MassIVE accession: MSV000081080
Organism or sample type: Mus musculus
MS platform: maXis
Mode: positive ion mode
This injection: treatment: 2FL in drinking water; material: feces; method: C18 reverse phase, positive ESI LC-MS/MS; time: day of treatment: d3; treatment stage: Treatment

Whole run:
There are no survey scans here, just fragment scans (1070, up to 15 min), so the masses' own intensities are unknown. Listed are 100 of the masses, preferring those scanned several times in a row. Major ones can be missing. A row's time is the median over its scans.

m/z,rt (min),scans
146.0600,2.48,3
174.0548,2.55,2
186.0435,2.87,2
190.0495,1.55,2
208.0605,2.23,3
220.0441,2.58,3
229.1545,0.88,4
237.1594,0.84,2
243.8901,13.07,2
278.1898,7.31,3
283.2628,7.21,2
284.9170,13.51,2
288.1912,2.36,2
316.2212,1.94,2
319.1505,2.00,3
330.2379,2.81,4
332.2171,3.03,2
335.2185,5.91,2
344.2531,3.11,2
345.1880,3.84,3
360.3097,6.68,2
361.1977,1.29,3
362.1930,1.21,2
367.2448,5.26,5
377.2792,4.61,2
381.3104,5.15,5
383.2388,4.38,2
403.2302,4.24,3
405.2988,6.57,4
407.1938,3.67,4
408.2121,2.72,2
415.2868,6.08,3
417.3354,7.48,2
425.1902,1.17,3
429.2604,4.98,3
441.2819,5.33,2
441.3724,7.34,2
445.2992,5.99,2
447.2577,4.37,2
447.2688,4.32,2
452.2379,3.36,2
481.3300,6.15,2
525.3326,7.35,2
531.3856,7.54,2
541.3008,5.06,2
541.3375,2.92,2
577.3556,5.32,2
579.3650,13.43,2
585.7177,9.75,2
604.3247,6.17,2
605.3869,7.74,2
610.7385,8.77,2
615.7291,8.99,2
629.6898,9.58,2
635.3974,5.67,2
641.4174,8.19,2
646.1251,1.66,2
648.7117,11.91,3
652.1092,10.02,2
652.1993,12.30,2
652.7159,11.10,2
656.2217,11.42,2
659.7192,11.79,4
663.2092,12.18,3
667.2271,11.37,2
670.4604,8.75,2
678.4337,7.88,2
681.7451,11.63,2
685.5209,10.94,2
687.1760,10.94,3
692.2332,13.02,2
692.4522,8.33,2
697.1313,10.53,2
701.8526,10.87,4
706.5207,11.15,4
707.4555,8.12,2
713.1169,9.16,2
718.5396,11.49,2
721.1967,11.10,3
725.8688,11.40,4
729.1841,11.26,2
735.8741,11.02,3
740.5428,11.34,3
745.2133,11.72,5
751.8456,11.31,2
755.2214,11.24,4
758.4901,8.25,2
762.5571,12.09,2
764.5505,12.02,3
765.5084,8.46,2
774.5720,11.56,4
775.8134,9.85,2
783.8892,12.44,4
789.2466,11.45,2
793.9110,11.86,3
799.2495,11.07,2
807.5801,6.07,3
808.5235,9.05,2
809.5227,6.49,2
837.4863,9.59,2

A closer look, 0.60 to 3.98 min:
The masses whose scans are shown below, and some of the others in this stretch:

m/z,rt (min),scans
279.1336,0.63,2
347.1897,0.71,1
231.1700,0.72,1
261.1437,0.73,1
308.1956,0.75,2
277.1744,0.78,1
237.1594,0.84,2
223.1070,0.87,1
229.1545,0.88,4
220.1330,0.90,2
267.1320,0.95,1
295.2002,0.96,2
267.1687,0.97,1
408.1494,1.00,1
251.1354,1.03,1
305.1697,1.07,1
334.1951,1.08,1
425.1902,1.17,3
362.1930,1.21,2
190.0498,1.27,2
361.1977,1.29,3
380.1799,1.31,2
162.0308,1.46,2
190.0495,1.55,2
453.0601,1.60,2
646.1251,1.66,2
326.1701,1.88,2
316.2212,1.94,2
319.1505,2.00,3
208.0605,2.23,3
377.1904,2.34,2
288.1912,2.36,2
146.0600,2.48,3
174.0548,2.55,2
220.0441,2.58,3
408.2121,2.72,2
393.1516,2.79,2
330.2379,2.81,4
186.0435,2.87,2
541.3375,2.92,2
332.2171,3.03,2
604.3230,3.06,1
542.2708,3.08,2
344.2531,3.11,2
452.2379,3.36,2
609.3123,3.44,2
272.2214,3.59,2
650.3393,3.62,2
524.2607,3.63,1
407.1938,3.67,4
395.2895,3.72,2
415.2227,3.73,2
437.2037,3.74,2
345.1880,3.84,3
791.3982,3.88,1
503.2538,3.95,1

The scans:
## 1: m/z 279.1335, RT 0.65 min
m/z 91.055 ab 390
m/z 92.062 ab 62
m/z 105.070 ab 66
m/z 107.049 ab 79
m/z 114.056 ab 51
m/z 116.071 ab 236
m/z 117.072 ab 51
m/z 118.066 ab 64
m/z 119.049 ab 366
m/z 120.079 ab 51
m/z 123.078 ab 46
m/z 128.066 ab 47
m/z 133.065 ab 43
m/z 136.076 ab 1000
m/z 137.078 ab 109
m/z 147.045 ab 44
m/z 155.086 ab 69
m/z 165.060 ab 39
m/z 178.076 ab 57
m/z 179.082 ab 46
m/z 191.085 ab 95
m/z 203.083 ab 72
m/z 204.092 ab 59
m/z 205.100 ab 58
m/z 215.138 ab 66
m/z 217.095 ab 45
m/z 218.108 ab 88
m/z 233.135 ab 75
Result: [M+H]+ of C14H18N2O4; probably tyrosyl-proline, NC(Cc1ccc(O)cc1)C(=O)N1CCCC1C(=O)O or a near isomer.
Peaks: 217.095 C12H13N2O2+ (C2H6O2 lost); 179.082 C9H11N2O2+ (C5H8O2 lost); 155.086 C12H11+ (C2H8N2O4 lost); 147.045 C9H7O2+ (C5H12N2O2 lost); 136.076 C8H10NO+ (C6H9NO3 lost); 133.065 C9H9O+ (C5H10N2O3 lost); 120.079 C8H10N+ (C6H9NO4 lost); 119.049 C8H7O+ (C6H12N2O3 lost); 116.071 C5H10NO2+ (C9H9NO2 lost); 114.056 C5H8NO2+ (C9H11NO2 lost); 107.049 C7H7O+ (C7H12N2O3 lost); 105.070 C8H9+ (C6H10N2O4 lost); 91.055 C7H7+ (C7H12N2O4 lost)

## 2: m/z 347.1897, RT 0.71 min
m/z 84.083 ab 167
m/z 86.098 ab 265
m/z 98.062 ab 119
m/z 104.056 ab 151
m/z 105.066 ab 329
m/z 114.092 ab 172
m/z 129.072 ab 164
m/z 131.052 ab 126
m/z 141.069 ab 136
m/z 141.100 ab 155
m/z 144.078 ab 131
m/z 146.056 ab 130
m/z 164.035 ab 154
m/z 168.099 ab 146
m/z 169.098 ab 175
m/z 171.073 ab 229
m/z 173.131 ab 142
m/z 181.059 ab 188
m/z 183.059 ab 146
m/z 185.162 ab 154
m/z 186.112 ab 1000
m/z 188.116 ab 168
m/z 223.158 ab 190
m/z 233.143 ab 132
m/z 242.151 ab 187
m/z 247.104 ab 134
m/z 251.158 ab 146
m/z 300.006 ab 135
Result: Low-mass fragments fit 141.069 C11H9+, 114.092 C6H12NO+. Formula: undetermined. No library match.

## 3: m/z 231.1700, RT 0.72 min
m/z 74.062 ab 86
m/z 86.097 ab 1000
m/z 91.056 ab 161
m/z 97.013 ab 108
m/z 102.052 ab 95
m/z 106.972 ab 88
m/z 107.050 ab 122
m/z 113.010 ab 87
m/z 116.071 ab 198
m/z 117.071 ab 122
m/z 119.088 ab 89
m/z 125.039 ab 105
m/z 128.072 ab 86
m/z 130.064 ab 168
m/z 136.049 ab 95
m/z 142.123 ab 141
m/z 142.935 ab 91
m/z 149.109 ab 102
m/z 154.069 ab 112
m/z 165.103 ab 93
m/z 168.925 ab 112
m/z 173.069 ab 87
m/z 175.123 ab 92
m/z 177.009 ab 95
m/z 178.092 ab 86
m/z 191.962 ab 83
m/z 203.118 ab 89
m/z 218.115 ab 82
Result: Ion formula probably C11H23N2O3+.
Peaks: 165.103 C9H13N2O+; 142.123 C8H16NO+ (C3H7NO2 lost); 117.071 C9H9+; 116.071 C5H10NO2+ (C6H13NO lost); 107.050 C7H7O+; 86.097 C5H12N+ (C6H11NO3 lost)

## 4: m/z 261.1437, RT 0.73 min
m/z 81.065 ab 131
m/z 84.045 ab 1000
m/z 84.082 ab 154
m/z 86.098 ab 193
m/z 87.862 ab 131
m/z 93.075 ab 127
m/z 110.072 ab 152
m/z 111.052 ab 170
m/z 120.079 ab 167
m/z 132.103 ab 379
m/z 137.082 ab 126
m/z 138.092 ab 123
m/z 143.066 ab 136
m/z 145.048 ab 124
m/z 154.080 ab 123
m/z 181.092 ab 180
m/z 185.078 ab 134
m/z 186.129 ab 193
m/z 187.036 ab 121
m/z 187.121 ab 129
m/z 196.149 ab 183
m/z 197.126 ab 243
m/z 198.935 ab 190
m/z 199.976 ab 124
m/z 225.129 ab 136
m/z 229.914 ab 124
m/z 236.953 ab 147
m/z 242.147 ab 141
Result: Ion formula probably C11H21N2O5+. This scan alone may not settle the call.

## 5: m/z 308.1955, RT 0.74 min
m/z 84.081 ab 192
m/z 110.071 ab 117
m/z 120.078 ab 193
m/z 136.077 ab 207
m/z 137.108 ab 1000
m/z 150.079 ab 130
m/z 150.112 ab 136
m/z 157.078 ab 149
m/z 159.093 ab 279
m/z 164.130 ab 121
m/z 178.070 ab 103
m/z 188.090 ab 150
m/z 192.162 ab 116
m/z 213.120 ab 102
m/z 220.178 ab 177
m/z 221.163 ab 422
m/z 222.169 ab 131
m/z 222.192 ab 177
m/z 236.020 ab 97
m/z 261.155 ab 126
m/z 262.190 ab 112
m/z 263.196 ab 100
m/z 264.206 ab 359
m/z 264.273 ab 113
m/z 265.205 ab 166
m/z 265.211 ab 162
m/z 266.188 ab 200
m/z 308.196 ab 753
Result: Likely formula C16H25N3O3 ([M+H]+, ion C16H26N3O3+). This scan alone may not settle the call.
Peaks: 308.196 C16H26N3O3+ (precursor); 264.206 C15H26N3O+ (CO2 lost); 262.190 C15H24N3O+ (CH2O2 lost); 221.163 C13H21N2O+ (C3H5NO2 lost); 192.162 C12H20N2+•; 164.130 C10H16N2+•; 150.112 C6H16NO3+ (C10H10N2 lost); 150.079 C8H10N2O+•; 137.108 C8H13N2+ (C8H13NO3 lost); 110.071 C5H8N3+ (C11H18O3 lost); 84.081 C5H10N+

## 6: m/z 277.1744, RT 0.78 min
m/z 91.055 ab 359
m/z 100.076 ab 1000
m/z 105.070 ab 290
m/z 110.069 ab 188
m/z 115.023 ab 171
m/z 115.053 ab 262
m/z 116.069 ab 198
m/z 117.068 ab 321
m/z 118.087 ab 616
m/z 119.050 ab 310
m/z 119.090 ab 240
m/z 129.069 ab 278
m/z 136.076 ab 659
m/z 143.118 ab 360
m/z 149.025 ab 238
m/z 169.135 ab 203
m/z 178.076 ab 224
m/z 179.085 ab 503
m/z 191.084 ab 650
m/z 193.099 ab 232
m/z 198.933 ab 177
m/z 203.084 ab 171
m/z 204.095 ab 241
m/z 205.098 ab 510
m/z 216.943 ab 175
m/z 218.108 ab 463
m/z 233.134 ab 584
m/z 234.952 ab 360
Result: Low-mass fragments fit 129.069 C10H9+, 116.069 C5H10NO2+, 105.070 C8H9+. Formula: undetermined. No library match.

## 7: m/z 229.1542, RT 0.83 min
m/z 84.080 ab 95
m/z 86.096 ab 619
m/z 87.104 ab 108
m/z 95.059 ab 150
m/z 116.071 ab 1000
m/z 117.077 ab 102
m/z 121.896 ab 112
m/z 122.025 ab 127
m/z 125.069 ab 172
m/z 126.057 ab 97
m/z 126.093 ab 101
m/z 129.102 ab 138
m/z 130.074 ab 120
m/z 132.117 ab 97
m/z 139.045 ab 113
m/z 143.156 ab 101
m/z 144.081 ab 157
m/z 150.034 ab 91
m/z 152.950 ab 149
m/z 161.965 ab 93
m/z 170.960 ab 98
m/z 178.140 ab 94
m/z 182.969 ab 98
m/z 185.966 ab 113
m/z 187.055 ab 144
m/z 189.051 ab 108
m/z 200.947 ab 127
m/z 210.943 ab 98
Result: Likely formula C11H20N2O3 ([M+H]+, ion C11H21N2O3+).
Peaks: 144.081 C10H10N+; 129.102 C6H13N2O+ (C5H8O2 lost); 116.071 C5H10NO2+ (C6H11NO lost); 86.096 C5H12N+ (C6H9NO3 lost); 84.080 C5H10N+ (C6H11NO3 lost)

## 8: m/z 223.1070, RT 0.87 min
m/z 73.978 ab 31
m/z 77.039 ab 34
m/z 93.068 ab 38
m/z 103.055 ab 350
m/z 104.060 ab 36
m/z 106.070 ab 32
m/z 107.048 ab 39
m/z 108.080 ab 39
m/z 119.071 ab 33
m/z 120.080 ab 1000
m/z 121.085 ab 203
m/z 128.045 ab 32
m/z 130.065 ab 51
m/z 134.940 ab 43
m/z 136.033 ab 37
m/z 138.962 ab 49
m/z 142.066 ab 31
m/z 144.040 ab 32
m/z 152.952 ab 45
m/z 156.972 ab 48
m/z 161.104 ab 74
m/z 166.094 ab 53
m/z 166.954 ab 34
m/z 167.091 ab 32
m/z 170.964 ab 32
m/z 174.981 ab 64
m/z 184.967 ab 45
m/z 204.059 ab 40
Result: Likely formula C11H14N2O3 ([M+H]+, ion C11H15N2O3+).
Peaks: 130.065 C9H8N+ (C2H7NO3 lost); 120.080 C8H10N+ (C3H5NO3 lost); 103.055 C8H7+ (C3H8N2O3 lost)

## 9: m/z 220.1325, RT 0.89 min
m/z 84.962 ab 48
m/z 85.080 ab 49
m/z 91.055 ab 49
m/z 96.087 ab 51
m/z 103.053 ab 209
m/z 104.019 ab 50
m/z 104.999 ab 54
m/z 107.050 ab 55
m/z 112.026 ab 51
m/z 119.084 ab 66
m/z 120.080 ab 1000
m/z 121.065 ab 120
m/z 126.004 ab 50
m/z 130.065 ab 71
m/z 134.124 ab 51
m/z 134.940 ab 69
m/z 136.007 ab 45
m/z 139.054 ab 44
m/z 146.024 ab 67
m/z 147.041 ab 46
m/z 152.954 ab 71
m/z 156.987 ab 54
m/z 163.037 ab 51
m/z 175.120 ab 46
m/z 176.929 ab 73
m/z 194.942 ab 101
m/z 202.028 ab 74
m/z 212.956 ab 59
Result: Likely formula C13H17NO2 ([M+H]+, ion C13H18NO2+).
Peaks: 139.054 C11H7+; 130.065 C9H8N+ (C4H10O2 lost); 121.065 C8H9O+ (C5H9NO lost); 120.080 C8H10N+ (C5H8O2 lost); 119.084 C9H11+ (C4H7NO2 lost); 107.050 C7H7O+ (C6H11NO lost); 103.053 C8H7+ (C5H11NO2 lost); 91.055 C7H7+ (C6H11NO2 lost)

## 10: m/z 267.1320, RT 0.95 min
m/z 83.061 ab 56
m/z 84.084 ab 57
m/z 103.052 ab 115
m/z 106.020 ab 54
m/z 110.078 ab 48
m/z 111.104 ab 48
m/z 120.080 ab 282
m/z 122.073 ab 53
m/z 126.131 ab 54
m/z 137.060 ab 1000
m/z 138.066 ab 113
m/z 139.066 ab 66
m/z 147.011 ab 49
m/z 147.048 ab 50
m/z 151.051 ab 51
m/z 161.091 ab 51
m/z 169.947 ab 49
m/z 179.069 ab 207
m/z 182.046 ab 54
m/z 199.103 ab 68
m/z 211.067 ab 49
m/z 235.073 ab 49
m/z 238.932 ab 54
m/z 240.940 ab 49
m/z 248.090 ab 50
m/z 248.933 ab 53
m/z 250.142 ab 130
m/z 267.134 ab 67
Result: Ion formula probably C13H19N2O4+. The call may need more than this one scan.
Peaks: 267.134 C13H19N2O4+ (precursor); 182.046 C8H8NO4+ (C5H11N lost); 161.091 C6H13N2O3+ (C7H6O lost); 137.060 C8H9O2+ (C5H10N2O2 lost); 120.080 C8H10N+ (C5H9NO4 lost); 83.061 C4H7N2+ (C9H12O4 lost)

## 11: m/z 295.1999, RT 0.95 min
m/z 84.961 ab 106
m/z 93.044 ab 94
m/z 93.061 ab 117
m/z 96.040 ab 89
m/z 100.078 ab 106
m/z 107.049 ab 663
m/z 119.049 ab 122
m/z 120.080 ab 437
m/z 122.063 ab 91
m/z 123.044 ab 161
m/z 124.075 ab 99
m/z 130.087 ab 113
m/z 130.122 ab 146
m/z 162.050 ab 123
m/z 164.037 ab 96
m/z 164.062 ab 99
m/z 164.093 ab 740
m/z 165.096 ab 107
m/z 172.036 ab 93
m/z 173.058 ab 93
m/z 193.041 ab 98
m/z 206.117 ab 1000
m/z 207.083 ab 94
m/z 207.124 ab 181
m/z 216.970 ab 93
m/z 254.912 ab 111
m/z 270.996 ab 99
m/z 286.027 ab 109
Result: Likely formula C16H26N2O3 ([M+H]+, ion C16H27N2O3+). This scan alone may not settle the call.
Peaks: 207.124 C12H17NO2+•; 206.117 C12H16NO2+ (C4H11NO lost); 164.093 C9H12N2O+•; 130.122 C7H16NO+ (C9H11NO2 lost); 130.087 C6H12NO2+ (C10H15NO lost); 124.075 C7H10NO+ (C9H17NO2 lost); 123.044 C7H7O2+ (C9H20N2O lost); 120.080 C8H10N+ (C8H17NO3 lost); 119.049 C8H7O+ (C8H20N2O2 lost); 107.049 C7H7O+ (C9H20N2O2 lost); 93.044 C5H5N2+

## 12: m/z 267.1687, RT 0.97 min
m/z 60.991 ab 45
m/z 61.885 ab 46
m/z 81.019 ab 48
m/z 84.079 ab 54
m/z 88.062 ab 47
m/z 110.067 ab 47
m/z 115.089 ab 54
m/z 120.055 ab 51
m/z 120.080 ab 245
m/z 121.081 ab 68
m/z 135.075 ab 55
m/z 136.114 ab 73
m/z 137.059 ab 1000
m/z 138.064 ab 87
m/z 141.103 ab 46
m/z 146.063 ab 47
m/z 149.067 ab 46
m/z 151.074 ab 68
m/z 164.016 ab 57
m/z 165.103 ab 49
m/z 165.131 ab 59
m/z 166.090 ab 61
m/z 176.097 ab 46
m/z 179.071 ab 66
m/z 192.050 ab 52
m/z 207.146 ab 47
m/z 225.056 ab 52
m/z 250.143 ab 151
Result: Ion formula probably C14H23N2O3+.
Peaks: 250.143 C14H20NO3+ (NH3 lost); 179.071 C10H11O3+ (C4H12N2 lost); 165.103 C9H13N2O+ (C5H10O2 lost); 151.074 C9H11O2+ (C5H12N2O lost); 137.059 C8H9O2+ (C6H14N2O lost); 135.075 C4H11N2O3+ (C10H12 lost); 120.080 C8H10N+ (C6H13NO3 lost); 60.991 CHO3+

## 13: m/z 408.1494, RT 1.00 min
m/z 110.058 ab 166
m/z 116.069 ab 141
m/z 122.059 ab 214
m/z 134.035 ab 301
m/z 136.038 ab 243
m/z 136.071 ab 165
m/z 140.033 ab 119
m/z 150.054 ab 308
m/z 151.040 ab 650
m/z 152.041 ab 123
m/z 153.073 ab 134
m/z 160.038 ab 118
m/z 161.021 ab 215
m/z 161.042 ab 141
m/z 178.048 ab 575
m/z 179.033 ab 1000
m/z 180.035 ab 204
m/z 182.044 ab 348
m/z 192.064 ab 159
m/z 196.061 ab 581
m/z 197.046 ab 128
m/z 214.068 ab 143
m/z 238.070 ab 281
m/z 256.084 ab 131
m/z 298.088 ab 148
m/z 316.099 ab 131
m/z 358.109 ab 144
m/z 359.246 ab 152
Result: Likely formula C16H25NO11 ([M+H]+, ion C16H26NO11+).
Peaks: 197.046 C12H7NO2+•; 196.061 C9H10NO4+; 192.064 C10H10NO3+; 182.044 C8H8NO4+; 179.033 C9H7O4+; 178.048 C9H8NO3+; 160.038 C9H6NO2+; 151.040 C8H7O3+; 150.054 C8H8NO2+; 136.038 C7H6NO2+; 134.035 C8H6O2+•; 122.059 C7H8NO+; 116.069 C5H10NO2+
Ranked candidates for C16H25NO11 [M+H]+: COC1(C(=O)O)CC(O)C(NC(C)=O)C(C(OC(C)=O)C(O)COC(C)=O)O1 (in silico), p=0.07; COC1(C(=O)O)CC(OC(C)=O)C(NC(C)=O)C(C(O)C(O)COC(C)=O)O1, p=0.03; something else, p=0.90

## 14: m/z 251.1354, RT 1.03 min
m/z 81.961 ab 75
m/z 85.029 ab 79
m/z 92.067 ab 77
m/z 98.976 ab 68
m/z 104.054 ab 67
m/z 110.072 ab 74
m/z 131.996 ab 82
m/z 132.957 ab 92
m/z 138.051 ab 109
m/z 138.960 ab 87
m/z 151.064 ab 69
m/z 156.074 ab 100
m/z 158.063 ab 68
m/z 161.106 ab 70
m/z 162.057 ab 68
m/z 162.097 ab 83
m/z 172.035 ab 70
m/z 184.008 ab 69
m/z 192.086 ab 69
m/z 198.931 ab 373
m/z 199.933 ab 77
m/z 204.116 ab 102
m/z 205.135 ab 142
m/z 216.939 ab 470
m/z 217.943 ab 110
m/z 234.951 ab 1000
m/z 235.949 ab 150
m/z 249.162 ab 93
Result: Ion formula probably C11H20N2NaO3+. This ion alone may not settle the call. Some main peaks are unassigned, so the spectrum may be mixed.

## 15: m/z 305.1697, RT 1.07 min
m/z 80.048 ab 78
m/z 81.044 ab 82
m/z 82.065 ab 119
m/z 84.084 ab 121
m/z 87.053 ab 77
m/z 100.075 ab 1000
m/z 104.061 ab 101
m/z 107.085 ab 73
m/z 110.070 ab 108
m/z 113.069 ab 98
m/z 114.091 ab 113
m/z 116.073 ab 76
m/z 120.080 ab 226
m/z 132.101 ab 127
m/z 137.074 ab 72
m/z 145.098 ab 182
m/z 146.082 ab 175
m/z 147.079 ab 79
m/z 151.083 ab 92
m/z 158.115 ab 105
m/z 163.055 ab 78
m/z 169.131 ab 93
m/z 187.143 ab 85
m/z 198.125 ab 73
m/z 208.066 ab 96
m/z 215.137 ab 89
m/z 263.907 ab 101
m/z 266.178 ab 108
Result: Likely formula C13H24N2O6 ([M+H]+, ion C13H25N2O6+). This scan alone may not settle the call.
Peaks: 187.143 C9H19N2O2+ (C4H6O4 lost); 163.055 C13H7+; 146.082 C6H12NO3+ (C7H13NO3 lost); 145.098 C6H13N2O2+ (C7H12O4 lost); 132.101 C6H14NO2+ (C7H11NO4 lost); 120.080 C8H10N+; 114.091 C6H12NO+ (C7H13NO5 lost); 107.085 C8H11+ (C5H14N2O6 lost); 100.075 C5H10NO+; 82.065 C5H8N+; 81.044 C4H5N2+; 80.048 C5H6N+

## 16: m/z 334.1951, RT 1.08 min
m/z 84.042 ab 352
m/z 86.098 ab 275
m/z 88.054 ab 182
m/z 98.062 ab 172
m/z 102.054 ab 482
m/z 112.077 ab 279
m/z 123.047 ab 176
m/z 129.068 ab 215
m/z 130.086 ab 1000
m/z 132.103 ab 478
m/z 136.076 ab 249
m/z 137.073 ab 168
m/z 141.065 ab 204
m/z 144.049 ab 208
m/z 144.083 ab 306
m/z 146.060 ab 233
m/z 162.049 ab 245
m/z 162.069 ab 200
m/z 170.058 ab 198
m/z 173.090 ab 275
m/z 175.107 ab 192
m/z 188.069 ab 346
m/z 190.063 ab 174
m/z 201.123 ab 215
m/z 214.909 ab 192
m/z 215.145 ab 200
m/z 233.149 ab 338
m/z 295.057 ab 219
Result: Low-mass fragments fit 132.103 C6H14NO2+, 102.054 C4H8NO2+. Formula: undetermined. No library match.

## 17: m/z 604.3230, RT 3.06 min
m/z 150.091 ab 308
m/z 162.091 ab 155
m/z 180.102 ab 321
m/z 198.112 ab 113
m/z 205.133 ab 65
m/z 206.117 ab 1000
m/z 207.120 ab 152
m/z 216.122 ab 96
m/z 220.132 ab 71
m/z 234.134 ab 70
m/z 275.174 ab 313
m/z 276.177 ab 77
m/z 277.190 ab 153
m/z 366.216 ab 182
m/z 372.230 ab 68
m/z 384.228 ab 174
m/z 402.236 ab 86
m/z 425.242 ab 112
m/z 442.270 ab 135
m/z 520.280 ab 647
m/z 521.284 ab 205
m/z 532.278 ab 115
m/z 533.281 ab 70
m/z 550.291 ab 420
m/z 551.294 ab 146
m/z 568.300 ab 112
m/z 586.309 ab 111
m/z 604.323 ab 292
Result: Neutral losses: 2 H2O to 568.300, 3 H2O to 550.291, C6H10O5 to 442.270. Ranked ion formulas (unconfirmed): C31H46N3O9+, score 0.16. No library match.

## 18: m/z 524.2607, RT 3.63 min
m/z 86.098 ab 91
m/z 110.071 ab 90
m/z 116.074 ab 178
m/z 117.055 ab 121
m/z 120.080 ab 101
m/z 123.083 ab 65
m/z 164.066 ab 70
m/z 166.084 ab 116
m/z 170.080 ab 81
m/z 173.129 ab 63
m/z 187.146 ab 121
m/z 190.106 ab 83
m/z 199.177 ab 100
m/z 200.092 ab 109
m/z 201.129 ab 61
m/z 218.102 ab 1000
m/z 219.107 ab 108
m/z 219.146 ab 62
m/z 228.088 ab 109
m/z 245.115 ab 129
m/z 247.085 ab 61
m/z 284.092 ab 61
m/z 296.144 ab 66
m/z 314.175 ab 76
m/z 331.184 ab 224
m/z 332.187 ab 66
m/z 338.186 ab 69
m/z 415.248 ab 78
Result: Low-mass fragments fit 120.080 C8H10N+, 117.055 C5H9O3+. Formula: undetermined. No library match.

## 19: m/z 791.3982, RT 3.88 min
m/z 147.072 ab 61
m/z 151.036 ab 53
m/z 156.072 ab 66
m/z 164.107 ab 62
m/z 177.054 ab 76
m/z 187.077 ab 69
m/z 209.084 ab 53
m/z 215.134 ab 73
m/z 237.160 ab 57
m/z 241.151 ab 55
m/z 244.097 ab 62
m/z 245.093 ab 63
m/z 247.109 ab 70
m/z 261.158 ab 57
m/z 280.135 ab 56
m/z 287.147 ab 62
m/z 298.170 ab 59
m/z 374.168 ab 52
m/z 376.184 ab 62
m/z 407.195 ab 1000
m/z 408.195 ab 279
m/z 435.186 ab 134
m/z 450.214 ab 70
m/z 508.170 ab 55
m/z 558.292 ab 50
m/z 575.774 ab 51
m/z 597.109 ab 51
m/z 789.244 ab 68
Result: Likely formula C22H28N2O4 ([2M+Na]+, ion C44H56N4NaO8+). This ion alone may not settle the call.
Peaks: 247.109 C16H16NaO+; 244.097 C14H14NO3+; 177.054 C10H9O3+; 164.107 C10H14NO+; 151.036 C6H8NaO3+

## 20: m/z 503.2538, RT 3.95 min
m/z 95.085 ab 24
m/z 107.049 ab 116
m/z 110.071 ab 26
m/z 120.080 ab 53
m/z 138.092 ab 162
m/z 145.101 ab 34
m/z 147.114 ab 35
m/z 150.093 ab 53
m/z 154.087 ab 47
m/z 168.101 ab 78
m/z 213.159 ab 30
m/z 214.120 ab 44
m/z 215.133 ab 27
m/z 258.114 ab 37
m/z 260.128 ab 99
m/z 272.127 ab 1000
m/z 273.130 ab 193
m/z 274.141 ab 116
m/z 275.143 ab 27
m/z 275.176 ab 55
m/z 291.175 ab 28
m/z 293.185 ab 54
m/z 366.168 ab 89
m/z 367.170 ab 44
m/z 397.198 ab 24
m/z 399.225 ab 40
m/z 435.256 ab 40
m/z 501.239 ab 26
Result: Low-mass fragments fit 138.092 C8H12NO+, 120.080 C8H10N+. Formula: undetermined. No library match.

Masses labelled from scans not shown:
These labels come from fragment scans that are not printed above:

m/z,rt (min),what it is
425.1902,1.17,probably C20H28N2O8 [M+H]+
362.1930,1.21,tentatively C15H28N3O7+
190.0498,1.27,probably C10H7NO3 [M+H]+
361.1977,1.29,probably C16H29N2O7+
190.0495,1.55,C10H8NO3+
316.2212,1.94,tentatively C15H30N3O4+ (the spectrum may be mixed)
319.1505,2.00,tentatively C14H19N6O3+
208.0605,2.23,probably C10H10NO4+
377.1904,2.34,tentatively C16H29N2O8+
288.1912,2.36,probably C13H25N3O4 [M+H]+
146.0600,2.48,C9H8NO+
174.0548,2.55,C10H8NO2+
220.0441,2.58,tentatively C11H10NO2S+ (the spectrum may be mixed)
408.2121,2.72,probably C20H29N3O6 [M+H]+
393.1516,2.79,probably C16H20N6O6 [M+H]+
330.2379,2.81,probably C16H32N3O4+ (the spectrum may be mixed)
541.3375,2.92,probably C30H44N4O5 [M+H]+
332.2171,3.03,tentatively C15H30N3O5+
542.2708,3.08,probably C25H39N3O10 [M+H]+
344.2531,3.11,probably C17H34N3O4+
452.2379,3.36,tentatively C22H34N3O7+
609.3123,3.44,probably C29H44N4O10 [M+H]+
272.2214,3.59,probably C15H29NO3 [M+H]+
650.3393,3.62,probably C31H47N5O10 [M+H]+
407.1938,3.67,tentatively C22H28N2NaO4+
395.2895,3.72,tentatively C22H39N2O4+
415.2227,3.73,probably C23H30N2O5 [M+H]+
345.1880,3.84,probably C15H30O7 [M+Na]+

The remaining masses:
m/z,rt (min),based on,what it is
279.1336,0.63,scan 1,"likely tyrosyl-proline or an isomer, C14H18N2O4 [M+H]+"
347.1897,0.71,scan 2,unknown
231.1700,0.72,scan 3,tentatively C11H23N2O3+
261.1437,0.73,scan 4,tentatively C11H21N2O5+
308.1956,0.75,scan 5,probably C16H25N3O3 [M+H]+
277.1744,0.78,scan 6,unknown
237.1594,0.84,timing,probably [M+NH4]+ of the molecule that gives 220.1330 (C13H17NO2)
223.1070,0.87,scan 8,probably C11H14N2O3 [M+H]+
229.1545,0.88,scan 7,probably C11H20N2O3 [M+H]+
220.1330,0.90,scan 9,probably C13H17NO2 [M+H]+
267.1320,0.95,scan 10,tentatively C13H19N2O4+
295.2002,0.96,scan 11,probably C16H26N2O3 [M+H]+
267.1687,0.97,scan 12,tentatively C14H23N2O3+
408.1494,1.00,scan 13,probably C16H25NO11 [M+H]+
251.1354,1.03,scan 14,tentatively C11H20N2NaO3+ (the spectrum may be mixed)
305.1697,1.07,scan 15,probably C13H24N2O6 [M+H]+
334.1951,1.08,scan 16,unknown
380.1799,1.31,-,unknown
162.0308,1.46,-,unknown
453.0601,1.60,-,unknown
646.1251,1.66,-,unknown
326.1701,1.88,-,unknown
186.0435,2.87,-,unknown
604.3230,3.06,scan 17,unknown
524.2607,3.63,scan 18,unknown
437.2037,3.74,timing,probably [M+Na]+ of the molecule that gives 415.2227 (C23H30N2O5)
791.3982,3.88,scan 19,probably C22H28N2O4 [2M+Na]+
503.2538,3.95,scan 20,unknown

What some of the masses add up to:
- At 0.90 min, 2 masses probably come from one molecule, C13H17NO2: 220.1330 [M+H]+ and 237.1594 [M+NH4]+.
- At 3.73 min, 2 masses probably come from one molecule, C23H30N2O5: 415.2227 [M+H]+ and 437.2037 [M+Na]+.